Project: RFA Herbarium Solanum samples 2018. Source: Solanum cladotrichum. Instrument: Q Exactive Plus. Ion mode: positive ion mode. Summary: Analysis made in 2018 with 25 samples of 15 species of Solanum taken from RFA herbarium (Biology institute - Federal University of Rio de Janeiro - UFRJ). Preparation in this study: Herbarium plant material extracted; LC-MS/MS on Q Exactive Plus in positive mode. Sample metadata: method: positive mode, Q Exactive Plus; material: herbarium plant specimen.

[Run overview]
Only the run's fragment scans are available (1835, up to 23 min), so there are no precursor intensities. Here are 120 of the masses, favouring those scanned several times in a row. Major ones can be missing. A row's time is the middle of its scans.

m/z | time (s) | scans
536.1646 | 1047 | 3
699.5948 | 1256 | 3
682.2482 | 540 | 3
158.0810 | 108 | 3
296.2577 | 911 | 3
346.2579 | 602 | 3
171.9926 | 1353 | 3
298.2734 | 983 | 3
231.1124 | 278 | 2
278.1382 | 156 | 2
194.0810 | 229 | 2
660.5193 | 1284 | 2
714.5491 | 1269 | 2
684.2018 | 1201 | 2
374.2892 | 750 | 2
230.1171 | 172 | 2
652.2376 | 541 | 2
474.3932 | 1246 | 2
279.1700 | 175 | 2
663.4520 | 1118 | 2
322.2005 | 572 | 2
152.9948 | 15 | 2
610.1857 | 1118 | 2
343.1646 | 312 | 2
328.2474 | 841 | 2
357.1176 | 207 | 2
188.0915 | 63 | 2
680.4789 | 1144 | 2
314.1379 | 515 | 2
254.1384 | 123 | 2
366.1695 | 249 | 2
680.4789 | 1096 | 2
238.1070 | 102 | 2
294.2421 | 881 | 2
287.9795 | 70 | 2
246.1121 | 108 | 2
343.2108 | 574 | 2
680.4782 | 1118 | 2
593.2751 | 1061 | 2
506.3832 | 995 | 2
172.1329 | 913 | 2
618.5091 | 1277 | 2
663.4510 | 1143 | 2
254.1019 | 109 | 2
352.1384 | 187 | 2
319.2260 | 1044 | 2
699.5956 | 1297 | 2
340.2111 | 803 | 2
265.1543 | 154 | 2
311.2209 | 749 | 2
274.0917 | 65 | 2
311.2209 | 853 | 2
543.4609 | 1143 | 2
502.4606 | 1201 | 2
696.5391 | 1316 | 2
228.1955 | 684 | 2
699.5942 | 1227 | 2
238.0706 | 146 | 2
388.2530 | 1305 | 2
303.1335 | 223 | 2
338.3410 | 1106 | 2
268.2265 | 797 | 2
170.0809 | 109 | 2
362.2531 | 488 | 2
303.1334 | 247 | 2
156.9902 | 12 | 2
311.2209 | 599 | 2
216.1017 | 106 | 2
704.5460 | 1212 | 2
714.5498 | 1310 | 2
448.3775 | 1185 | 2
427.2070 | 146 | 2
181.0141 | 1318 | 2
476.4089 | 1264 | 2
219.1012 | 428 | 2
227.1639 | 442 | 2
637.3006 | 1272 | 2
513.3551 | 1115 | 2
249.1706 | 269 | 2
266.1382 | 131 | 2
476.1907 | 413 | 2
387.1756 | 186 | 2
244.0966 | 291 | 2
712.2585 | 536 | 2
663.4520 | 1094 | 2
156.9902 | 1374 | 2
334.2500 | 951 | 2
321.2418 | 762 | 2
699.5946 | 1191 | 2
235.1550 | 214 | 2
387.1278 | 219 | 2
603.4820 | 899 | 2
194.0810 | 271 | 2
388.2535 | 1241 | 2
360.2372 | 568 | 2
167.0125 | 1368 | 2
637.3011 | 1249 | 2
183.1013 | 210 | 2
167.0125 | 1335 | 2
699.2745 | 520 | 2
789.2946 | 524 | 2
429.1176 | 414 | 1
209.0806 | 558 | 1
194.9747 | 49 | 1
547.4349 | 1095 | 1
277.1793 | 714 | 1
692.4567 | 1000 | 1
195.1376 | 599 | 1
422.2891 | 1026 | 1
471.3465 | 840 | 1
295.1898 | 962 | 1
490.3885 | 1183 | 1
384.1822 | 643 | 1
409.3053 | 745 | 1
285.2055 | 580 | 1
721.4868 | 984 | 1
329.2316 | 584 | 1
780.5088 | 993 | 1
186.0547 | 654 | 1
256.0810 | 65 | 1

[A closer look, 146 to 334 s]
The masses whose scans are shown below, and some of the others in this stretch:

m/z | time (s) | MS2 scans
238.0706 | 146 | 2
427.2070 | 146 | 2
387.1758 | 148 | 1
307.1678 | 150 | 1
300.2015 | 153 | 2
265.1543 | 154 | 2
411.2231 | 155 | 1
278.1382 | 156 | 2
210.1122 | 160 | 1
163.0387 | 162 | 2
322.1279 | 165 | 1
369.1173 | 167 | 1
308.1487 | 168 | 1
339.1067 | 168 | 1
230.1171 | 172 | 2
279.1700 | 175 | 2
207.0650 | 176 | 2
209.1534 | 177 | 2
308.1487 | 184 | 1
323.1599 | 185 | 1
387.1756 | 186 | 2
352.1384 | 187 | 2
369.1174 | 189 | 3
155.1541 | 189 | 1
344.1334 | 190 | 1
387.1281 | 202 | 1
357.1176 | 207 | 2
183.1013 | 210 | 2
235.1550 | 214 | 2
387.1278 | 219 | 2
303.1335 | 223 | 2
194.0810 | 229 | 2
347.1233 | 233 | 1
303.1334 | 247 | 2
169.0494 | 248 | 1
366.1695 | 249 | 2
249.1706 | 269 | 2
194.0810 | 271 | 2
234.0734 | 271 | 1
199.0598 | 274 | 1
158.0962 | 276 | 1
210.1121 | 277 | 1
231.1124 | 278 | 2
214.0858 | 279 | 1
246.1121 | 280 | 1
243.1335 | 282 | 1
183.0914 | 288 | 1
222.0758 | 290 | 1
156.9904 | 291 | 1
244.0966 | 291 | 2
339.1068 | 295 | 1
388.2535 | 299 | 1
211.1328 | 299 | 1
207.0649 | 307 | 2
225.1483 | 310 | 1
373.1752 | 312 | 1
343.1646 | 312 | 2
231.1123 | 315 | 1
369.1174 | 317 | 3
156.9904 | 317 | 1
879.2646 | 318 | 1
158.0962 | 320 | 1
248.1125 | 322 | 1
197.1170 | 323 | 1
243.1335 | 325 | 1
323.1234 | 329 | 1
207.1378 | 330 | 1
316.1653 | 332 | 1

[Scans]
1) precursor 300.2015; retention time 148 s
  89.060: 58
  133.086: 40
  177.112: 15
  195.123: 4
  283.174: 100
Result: C12H26O7, seen as [M+NH4]+; assigned to Hexaethylene glycol, OCCOCCOCCOCCOCCOCCO. Class: Organooxygen compounds.
Peak formulas, by exact mass:
283.174 C12H27O7+ (NH3 lost)
195.123 C8H19O5+ (piece *OCCOCCOCCOCCO)
133.086 C6H13O3+ (piece *CCOCCOCCO)
89.060 C4H9O2+ (piece *CCOCCO)
Possible structures for C12H26O7 [M+NH4]+ (probability):
0.94 Hexaethylene glycol, OCCOCCOCCOCCOCCOCCO
0.06 other

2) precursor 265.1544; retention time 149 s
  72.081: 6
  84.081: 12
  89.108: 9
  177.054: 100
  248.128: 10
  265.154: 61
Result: Level 2: Feruloylputrescine | C14H20N2O3 | [M+H]+ | NCCCCNC(=O)C=Cc1ccc(O)c(OC)c1 A positional isomer or stereoisomer could give the same spectrum.
Peak formulas, by exact mass:
265.154 precursor
248.128 C14H18NO3+ (NH3 lost)
177.054 C10H9O3+ feruloyl acylium
89.108 C4H13N2+ (piece *NCCCCN)
72.081 C4H10N+ (piece *CCCCN)

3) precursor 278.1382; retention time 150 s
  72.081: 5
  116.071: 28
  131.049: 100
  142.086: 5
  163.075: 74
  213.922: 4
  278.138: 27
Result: The ion is C15H20NO4+.
Peak formulas, by exact mass:
278.138 precursor
163.075 C10H11O2+ (C5H9NO2 lost)
142.086 C7H12NO2+ (C8H8O2 lost)
131.049 C9H7O+ (C6H13NO3 lost)
116.071 C5H10NO2+ (C10H10O2 lost)
72.081 C4H10N+

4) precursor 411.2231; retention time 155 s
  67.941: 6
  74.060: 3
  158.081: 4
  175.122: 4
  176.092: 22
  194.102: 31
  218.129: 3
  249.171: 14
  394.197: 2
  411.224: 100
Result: Best ion formula, uncertain: C19H31N4O6+.
Peak formulas, by exact mass:
411.224 precursor
394.197 C19H28N3O6+ (NH3 lost)
249.171 C13H21N4O+ (C6H10O5 lost)
218.129 C12H16N3O+ (C7H15NO5 lost)
194.102 C7H16NO5+
176.092 C7H14NO4+
175.122 C11H15N2+
158.081 C7H12NO3+
74.060 C3H8NO+

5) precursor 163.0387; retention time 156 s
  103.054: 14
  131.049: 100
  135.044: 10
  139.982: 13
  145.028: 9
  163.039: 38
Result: The ion is C9H7O3+.

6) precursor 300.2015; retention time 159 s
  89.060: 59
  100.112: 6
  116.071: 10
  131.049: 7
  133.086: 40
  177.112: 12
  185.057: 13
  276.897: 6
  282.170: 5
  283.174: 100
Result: Likely Hexaethylene glycol, OCCOCCOCCOCCOCCOCCO (C12H26O7, [M+NH4]+).
Peak formulas, by exact mass:
283.174 C12H27O7+ (NH3 lost)
133.086 C6H13O3+ (piece *CCOCCOCCO)
131.049 C9H7O+
89.060 C4H9O2+ (piece *CCOCCO)
Possible structures for C12H26O7 [M+NH4]+ (probability):
0.90 Hexaethylene glycol, OCCOCCOCCOCCOCCOCCO
0.10 other

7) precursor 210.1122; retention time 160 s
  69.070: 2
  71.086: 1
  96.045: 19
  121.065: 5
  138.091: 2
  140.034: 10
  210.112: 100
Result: The ion is C11H16NO3+.
Peak formulas, by exact mass:
210.112 precursor
140.034 C6H6NO3+ (C5H10 lost)
138.091 C8H12NO+ (C3H4O2 lost)
121.065 C8H9O+ (C3H7NO2 lost)
96.045 C5H6NO+ (C6H10O2 lost)
71.086 C5H11+ (C6H5NO3 lost)
69.070 C5H9+ (C6H7NO3 lost)

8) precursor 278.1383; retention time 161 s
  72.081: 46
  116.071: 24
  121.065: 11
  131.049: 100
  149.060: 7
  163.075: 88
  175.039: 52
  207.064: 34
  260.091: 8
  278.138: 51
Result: The ion is C15H20NO4+.
Peak formulas, by exact mass:
278.138 precursor
207.064 C11H11O4+ (C4H9N lost)
175.039 C10H7O3+ (C5H13NO lost)
163.075 C10H11O2+ (C5H9NO2 lost)
149.060 C9H9O2+ (C6H11NO2 lost)
131.049 C9H7O+ (C6H13NO3 lost)
121.065 C8H9O+ (C7H11NO3 lost)
116.071 C5H10NO2+ (C10H10O2 lost)
72.081 C4H10N+

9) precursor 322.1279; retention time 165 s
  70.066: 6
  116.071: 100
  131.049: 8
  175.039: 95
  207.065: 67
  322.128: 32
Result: The ion is C16H20NO6+. Class: Carboxylic acids and derivatives.
Peak formulas, by exact mass:
322.128 precursor
207.065 C11H11O4+ (C5H9NO2 lost)
175.039 C10H7O3+ (C6H13NO3 lost)
131.049 C9H7O+ (C7H13NO5 lost)
116.071 C5H10NO2+
70.066 C4H8N+

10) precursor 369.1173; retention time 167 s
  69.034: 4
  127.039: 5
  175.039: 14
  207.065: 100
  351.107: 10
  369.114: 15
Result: The ion is C17H21O9+. Class: Cinnamic acids and derivatives.
Peak formulas, by exact mass:
369.114 precursor
351.107 C17H19O8+ (H2O lost)
207.065 C11H11O4+ (C6H10O5 lost)
175.039 C10H7O3+ (C7H14O6 lost)
127.039 C6H7O3+
69.034 C4H5O+

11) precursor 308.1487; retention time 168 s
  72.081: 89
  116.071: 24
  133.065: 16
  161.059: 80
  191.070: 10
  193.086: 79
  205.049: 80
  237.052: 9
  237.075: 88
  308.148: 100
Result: Likely formula C16H21NO5 ([M+H]+, ion C16H22NO5+).
Peak formulas, by exact mass:
308.148 precursor
237.075 C12H13O5+ (C4H9N lost)
205.049 C11H9O4+ (C5H13NO lost)
193.086 C11H13O3+ (C5H9NO2 lost)
191.070 C11H11O3+ (C5H11NO2 lost)
161.059 C10H9O2+ (C6H13NO3 lost)
133.065 C9H9O+ (C7H13NO4 lost)
116.071 C5H10NO2+ (C11H12O3 lost)
72.081 C4H10N+

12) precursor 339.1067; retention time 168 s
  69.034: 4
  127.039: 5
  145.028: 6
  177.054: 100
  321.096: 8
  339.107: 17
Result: The ion is C16H19O8+.
Peak formulas, by exact mass:
339.107 precursor
321.096 C16H17O7+ (H2O lost)
177.054 C10H9O3+ (C6H10O5 lost)
145.028 C9H5O2+ (C7H14O6 lost)
127.039 C6H7O3+
69.034 C4H5O+

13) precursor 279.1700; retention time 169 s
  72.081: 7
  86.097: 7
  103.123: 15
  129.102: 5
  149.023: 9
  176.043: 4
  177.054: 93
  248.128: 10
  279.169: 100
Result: Likely formula C15H22N2O3 ([M+H]+, ion C15H23N2O3+). Class: Cinnamic acids and derivatives.
Peak formulas, by exact mass:
279.169 precursor
248.128 C14H18NO3+ (CH5N lost)
177.054 C10H9O3+ (C5H14N2 lost)
149.023 C8H5O3+ (C7H18N2 lost)
129.102 C6H13N2O+ (C9H10O2 lost)
103.123 C5H15N2+ (C10H8O3 lost)
86.097 C5H12N+ (C10H11NO3 lost)
72.081 C4H10N+
Possible structures for C15H22N2O3 [M+H]+ (probability):
0.26 Feruloylcadaverine, COc1cc(C=CC(=O)NCCCCCN)ccc1O
0.10 CNCCCCNC(=O)C=Cc1ccc(O)c(OC)c1 (in silico)
0.64 other

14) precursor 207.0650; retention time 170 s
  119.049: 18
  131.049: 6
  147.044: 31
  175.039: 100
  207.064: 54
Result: The ion is C11H11O4+. Class: Cinnamic acids and derivatives. Possibly formed in the source.
Peak formulas, by exact mass:
207.064 precursor
175.039 C10H7O3+ (CH4O lost)
147.044 C9H7O2+ (C2H4O2 lost)
131.049 C9H7O+ (C2H4O3 lost)
119.049 C8H7O+ (C3H4O3 lost)

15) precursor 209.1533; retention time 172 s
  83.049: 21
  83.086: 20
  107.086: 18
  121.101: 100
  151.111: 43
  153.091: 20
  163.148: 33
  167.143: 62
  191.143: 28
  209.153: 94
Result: The ion is C13H21O2+.
Peak formulas, by exact mass:
209.153 precursor
191.143 C13H19O+ (H2O lost)
167.143 C11H19O+ (C2H2O lost)
163.148 C12H19+ (CH2O2 lost)
153.091 C9H13O2+ (C4H8 lost)
151.111 C10H15O+ (C3H6O lost)
121.101 C9H13+ (C4H8O2 lost)
107.086 C8H11+ (C5H10O2 lost)
83.086 C6H11+ (C7H10O2 lost)
83.049 C5H7O+ (C8H14O lost)

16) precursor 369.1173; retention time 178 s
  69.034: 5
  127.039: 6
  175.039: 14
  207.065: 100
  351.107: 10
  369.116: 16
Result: The ion is C17H21O9+.
Peak formulas, by exact mass:
369.116 precursor
351.107 C17H19O8+ (H2O lost)
207.065 C11H11O4+ (C6H10O5 lost)
175.039 C10H7O3+ (C7H14O6 lost)
127.039 C6H7O3+
69.034 C4H5O+

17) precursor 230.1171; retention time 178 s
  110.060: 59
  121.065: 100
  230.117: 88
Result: Likely formula C14H15NO2 ([M+H]+, ion C14H16NO2+).
Peak formulas, by exact mass:
230.117 precursor
121.065 C8H9O+ (C6H7NO lost)
110.060 C6H8NO+ (C8H8O lost)
Possible structures for C14H15NO2 [M+H]+ (probability):
0.13 Oc1ccc(CCNc2ccc(O)cc2)cc1 (in silico)
0.09 4-[1-(4-hydroxyanilino)ethyl]phenol, CC(Nc1ccc(O)cc1)c1ccc(O)cc1
0.78 other

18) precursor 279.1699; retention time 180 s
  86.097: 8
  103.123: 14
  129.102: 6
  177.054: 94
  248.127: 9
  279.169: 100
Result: Likely formula C15H22N2O3 ([M+H]+, ion C15H23N2O3+). Class: Cinnamic acids and derivatives.
Peak formulas, by exact mass:
279.169 precursor
248.127 C14H18NO3+ (CH5N lost)
177.054 C10H9O3+ (C5H14N2 lost)
129.102 C6H13N2O+ (C9H10O2 lost)
103.123 C5H15N2+ (C10H8O3 lost)
86.097 C5H12N+ (C10H11NO3 lost)
Possible structures for C15H22N2O3 [M+H]+ (probability):
0.26 Feruloylcadaverine, COc1cc(C=CC(=O)NCCCCCN)ccc1O
0.10 CNCCCCNC(=O)C=Cc1ccc(O)c(OC)c1 (in silico)
0.64 other

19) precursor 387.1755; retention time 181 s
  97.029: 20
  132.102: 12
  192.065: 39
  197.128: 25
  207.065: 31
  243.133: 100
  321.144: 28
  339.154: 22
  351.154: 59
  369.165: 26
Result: Best ion formula, uncertain: C17H27N2O8+.
Peak formulas, by exact mass:
369.165 C17H25N2O7+ (H2O lost)
351.154 C17H23N2O6+ (2 H2O lost)
339.154 C16H23N2O6+ (CH4O2 lost)
321.144 C16H21N2O5+
243.133 C11H19N2O4+ (C6H8O4 lost)
207.065 C11H11O4+ (C6H16N2O4 lost)
197.128 C10H17N2O2+ (C7H10O6 lost)
192.065 C10H10NO3+ (C7H17NO5 lost)
132.102 C6H14NO2+
97.029 C5H5O2+

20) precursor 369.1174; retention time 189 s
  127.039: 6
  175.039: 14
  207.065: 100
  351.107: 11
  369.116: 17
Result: The ion is C17H21O9+.
Peak formulas, by exact mass:
369.116 precursor
351.107 C17H19O8+ (H2O lost)
207.065 C11H11O4+ (C6H10O5 lost)
175.039 C10H7O3+ (C7H14O6 lost)
127.039 C6H7O3+

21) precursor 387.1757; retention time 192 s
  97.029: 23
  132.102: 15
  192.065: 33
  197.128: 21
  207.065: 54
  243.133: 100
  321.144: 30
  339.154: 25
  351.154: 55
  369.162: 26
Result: Best ion formula, uncertain: C17H27N2O8+.
Peak formulas, by exact mass:
351.154 C17H23N2O6+ (2 H2O lost)
339.154 C16H23N2O6+ (CH4O2 lost)
321.144 C16H21N2O5+
243.133 C11H19N2O4+ (C6H8O4 lost)
207.065 C11H11O4+ (C6H16N2O4 lost)
197.128 C10H17N2O2+ (C7H10O6 lost)
192.065 C10H10NO3+ (C7H17NO5 lost)
132.102 C6H14NO2+
97.029 C5H5O2+

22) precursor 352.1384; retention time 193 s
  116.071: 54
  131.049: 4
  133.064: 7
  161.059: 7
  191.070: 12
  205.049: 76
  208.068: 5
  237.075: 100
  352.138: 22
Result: The ion is C17H22NO7+.
Peak formulas, by exact mass:
352.138 precursor
237.075 C12H13O5+ (C5H9NO2 lost)
205.049 C11H9O4+ (C6H13NO3 lost)
191.070 C11H11O3+ (C6H11NO4 lost)
161.059 C10H9O2+ (C7H13NO5 lost)
133.064 C9H9O+
131.049 C9H7O+
116.071 C5H10NO2+

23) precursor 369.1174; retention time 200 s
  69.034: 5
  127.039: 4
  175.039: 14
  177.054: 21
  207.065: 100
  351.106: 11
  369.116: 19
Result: The ion is C17H21O9+.
Peak formulas, by exact mass:
369.116 precursor
351.106 C17H19O8+ (H2O lost)
207.065 C11H11O4+ (C6H10O5 lost)
177.054 C10H9O3+ (C7H12O6 lost)
175.039 C10H7O3+ (C7H14O6 lost)
127.039 C6H7O3+
69.034 C4H5O+

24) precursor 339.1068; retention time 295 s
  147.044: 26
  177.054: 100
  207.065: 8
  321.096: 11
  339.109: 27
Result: The ion is C16H19O8+.
Peak formulas, by exact mass:
339.109 precursor
321.096 C16H17O7+ (H2O lost)
207.065 C11H11O4+ (C5H8O4 lost)
177.054 C10H9O3+ (C6H10O5 lost)
147.044 C9H7O2+ (C7H12O6 lost)

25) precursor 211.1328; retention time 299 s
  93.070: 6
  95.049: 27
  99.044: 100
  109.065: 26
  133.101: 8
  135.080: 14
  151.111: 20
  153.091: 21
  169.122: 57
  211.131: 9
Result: The ion is C12H19O3+.
Peak formulas, by exact mass:
211.131 precursor
169.122 C10H17O2+ (C2H2O lost)
153.091 C9H13O2+ (C3H6O lost)
151.111 C10H15O+ (C2H4O2 lost)
135.080 C9H11O+ (C3H8O2 lost)
133.101 C10H13+ (C2H6O3 lost)
109.065 C7H9O+ (C5H10O2 lost)
99.044 C5H7O2+ (C7H12O lost)
95.049 C6H7O+ (C6H12O2 lost)
93.070 C7H9+ (C5H10O3 lost)

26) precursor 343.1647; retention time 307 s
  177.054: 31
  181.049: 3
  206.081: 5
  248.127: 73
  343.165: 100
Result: Likely formula C19H22N2O4 ([M+H]+, ion C19H23N2O4+).
Peak formulas, by exact mass:
343.165 precursor
248.127 C14H18NO3+ (C5H5NO lost)
206.081 C11H12NO3+ (C8H11NO lost)
181.049 C9H9O4+ (C10H14N2 lost)
177.054 C10H9O3+ (C9H14N2O lost)

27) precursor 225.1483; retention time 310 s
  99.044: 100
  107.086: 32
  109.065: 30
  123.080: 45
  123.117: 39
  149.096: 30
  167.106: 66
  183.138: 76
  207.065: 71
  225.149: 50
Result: Likely formula C13H20O3 ([M+H]+, ion C13H21O3+).
Peak formulas, by exact mass:
225.149 precursor
183.138 C11H19O2+ (C2H2O lost)
167.106 C10H15O2+ (C3H6O lost)
149.096 C10H13O+ (C3H8O2 lost)
123.117 C9H15+ (C4H6O3 lost)
123.080 C8H11O+ (C5H10O2 lost)
109.065 C7H9O+ (C6H12O2 lost)
107.086 C8H11+ (C5H10O3 lost)
99.044 C5H7O2+ (C8H14O lost)

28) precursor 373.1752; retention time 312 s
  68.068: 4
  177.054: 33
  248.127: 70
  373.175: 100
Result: Best ion formula, uncertain: C20H25N2O5+.
Peak formulas, by exact mass:
373.175 precursor
248.127 C14H18NO3+ (C6H7NO2 lost)
177.054 C10H9O3+ (C10H16N2O2 lost)

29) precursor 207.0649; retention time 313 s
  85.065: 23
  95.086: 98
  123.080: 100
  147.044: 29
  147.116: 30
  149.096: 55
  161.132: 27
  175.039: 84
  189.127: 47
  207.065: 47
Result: Tentatively Sinapic acid, COc1cc(C=CC(=O)O)cc(OC)c1O (C11H12O5, [M+H-H2O]+).

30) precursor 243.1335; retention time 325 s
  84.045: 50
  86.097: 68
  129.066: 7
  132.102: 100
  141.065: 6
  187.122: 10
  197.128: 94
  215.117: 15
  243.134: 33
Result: Likely formula C11H18N2O4 ([M+H]+, ion C11H19N2O4+).
Peak formulas, by exact mass:
243.134 precursor
197.128 C10H17N2O2+ (CH2O2 lost)
141.065 C6H9N2O2+ (C5H10O2 lost)
132.102 C6H14NO2+ (C5H5NO2 lost)
129.066 C5H9N2O2+ (C6H10O2 lost)
86.097 C5H12N+ (C6H7NO4 lost)
84.045 C4H6NO+ (C7H13NO3 lost)
Possible structures for C11H18N2O4 [M+H]+ (probability):
0.05 3-(5-butan-2-yl-3,6-dioxopiperazin-2-yl)propanoic acid, CCC(C)C1NC(=O)C(CCC(=O)O)NC1=O
0.05 PyroglutamylIsoleucine, CCC(C)C(NC(=O)C1CCC(=O)N1)C(=O)O
0.05 Pyroglutamylleucine, CC(C)CC(NC(=O)C1CCC(=O)N1)C(=O)O
0.85 other

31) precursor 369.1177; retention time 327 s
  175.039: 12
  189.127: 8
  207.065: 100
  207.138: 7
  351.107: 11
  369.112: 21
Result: [M+H-H2O]+ of C17H22O10; a weak lead is Sinapoylhexoside, COc1cc(C=CC(=O)OC2OC(CO)C(O)C(O)C2O)cc(OC)c1O or something close to it. Class: Cinnamic acids and derivatives.
Peak formulas, by exact mass:
351.107 C17H19O8+ (H2O lost)
207.138 C13H19O2+ (C4H2O7 lost)
207.065 C11H11O4+ (C6H10O5 lost)
189.127 C13H17O+ (C4H4O8 lost)
175.039 C10H7O3+ (C7H14O6 lost)
Possible structures for C17H22O10 [M+H-H2O]+ (probability):
0.14 Sinapoylhexoside, COc1cc(C=CC(=O)OC2OC(CO)C(O)C(O)C2O)cc(OC)c1O
0.07 COc1cc(C=CC(=O)OC(C=O)C(O)C(O)C(O)CO)cc(OC)c1O
0.03 COc1cc(C=CC(=O)OC2C(O)OC(CO)C(O)C2O)cc(OC)c1O (in silico)
0.76 other

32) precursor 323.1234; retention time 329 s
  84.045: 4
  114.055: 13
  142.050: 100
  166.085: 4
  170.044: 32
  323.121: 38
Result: Likely formula C15H18N2O6 ([M+H]+, ion C15H19N2O6+).
Peak formulas, by exact mass:
323.121 precursor
170.044 C7H8NO4+ (C8H11NO2 lost)
166.085 C9H12NO2+ (C6H7NO4 lost)
142.050 C6H8NO3+ (C9H11NO3 lost)
114.055 C5H8NO2+
84.045 C4H6NO+

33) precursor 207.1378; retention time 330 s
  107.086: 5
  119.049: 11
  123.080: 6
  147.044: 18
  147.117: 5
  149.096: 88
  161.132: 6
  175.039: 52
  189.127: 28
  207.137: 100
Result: The ion is C13H19O2+. Possibly formed in the source.
Peak formulas, by exact mass:
207.137 precursor
189.127 C13H17O+ (H2O lost)
161.132 C12H17+ (CH2O2 lost)
149.096 C10H13O+ (C3H6O lost)
147.117 C11H15+ (C2H4O2 lost)
123.080 C8H11O+ (C5H8O lost)
119.049 C8H7O+ (C5H12O lost)
107.086 C8H11+ (C5H8O2 lost)

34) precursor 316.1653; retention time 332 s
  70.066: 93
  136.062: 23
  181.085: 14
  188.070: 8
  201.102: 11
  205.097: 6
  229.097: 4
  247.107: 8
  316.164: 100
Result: Likely formula C17H21N3O3 ([M+H]+, ion C17H22N3O3+).
Peak formulas, by exact mass:
316.164 precursor
247.107 C13H15N2O3+ (C4H7N lost)
229.097 C13H13N2O2+ (C4H9NO lost)
205.097 C11H13N2O2+ (C6H9NO lost)
201.102 C12H13N2O+ (C5H9NO2 lost)
188.070 C11H10NO2+ (C6H12N2O lost)
181.085 C10H13O3+ (C7H9N3 lost)
70.066 C4H8N+
Possible structures for C17H21N3O3 [M+H]+ (probability):
0.20 O=C(CC1CCCN1)NC(Cc1c[nH]c2ccccc12)C(=O)O (in silico)
0.80 other

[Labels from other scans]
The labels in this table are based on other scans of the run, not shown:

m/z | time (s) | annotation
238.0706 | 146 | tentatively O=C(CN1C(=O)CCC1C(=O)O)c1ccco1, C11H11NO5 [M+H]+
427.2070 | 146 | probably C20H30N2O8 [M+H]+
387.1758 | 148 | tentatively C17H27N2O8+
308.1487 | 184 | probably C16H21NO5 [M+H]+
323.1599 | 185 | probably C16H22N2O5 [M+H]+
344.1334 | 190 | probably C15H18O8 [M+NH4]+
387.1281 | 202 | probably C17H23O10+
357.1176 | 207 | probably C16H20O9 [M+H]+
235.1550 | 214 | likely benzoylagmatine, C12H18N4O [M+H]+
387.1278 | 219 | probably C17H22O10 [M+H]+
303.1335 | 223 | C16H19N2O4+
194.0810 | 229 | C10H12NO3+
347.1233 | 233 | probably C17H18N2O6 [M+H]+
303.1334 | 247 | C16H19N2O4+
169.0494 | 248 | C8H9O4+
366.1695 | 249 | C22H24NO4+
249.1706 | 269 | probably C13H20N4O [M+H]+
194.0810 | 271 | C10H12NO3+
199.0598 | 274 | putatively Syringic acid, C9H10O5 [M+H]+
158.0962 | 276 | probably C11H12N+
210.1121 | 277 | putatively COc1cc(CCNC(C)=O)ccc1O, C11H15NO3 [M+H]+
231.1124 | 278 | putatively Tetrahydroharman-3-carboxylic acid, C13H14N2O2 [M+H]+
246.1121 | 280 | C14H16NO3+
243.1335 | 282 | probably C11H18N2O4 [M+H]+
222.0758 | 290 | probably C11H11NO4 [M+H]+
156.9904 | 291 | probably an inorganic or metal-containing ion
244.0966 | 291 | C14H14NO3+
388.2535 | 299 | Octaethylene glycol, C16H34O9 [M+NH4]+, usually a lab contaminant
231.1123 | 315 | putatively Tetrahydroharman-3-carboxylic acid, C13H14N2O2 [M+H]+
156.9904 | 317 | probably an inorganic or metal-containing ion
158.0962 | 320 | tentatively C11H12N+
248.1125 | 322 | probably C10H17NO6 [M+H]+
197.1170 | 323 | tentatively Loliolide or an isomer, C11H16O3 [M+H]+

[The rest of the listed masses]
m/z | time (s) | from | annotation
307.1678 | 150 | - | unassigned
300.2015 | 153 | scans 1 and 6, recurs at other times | Hexaethylene glycol, C12H26O7 [M+NH4]+, usually a lab contaminant (perhaps background, or a peak's tail)
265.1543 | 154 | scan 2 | putatively Feruloylputrescine, C14H20N2O3 [M+H]+
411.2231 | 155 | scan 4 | tentatively C19H31N4O6+
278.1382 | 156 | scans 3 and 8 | C15H20NO4+
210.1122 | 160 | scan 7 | C11H16NO3+
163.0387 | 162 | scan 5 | probably C9H7O3+
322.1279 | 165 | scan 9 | C16H20NO6+
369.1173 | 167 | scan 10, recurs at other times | C17H21O9+ (perhaps background, or a peak's tail)
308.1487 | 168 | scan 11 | probably C16H21NO5 [M+H]+
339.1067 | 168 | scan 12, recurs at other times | C16H19O8+ (perhaps background, or a peak's tail)
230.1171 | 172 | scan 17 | probably C14H15NO2 [M+H]+
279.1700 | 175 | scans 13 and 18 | probably C15H22N2O3 [M+H]+
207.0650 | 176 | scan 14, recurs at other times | C11H11O4+ (perhaps background, or a peak's tail)
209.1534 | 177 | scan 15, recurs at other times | C13H21O2+ (perhaps background, or a peak's tail)
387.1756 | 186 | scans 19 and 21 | tentatively C17H27N2O8+
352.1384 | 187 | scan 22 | C17H22NO7+
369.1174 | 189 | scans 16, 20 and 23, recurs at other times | C17H21O9+ (perhaps background, or a peak's tail)
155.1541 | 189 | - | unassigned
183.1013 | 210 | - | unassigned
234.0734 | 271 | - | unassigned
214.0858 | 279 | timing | probably [M+H-NH3]+ of the molecule that gives 231.1124 (putatively Tetrahydroharman-3-carboxylic acid)
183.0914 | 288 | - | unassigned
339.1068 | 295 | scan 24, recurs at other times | C16H19O8+ (perhaps background, or a peak's tail)
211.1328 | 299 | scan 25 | C12H19O3+
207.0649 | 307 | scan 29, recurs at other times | tentatively Sinapic acid, C11H12O5 [M+H-H2O]+ (perhaps background, or a peak's tail)
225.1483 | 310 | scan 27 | probably C13H20O3 [M+H]+
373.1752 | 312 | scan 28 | tentatively C20H25N2O5+
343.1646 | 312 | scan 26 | probably C19H22N2O4 [M+H]+
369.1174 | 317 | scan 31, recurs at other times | tentatively Sinapoylhexoside or an isomer, C17H22O10 [M+H-H2O]+ (perhaps background, or a peak's tail)
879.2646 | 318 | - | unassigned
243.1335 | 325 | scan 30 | probably C11H18N2O4 [M+H]+
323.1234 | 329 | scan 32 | probably C15H18N2O6 [M+H]+
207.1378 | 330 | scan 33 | C13H19O2+
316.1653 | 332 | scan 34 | probably C17H21N3O3 [M+H]+

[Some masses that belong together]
- At 278 s, 2 masses probably come from one molecule, putatively Tetrahydroharman-3-carboxylic acid (C13H14N2O2): 231.1124 [M+H]+ and 214.0858 [M+H-NH3]+.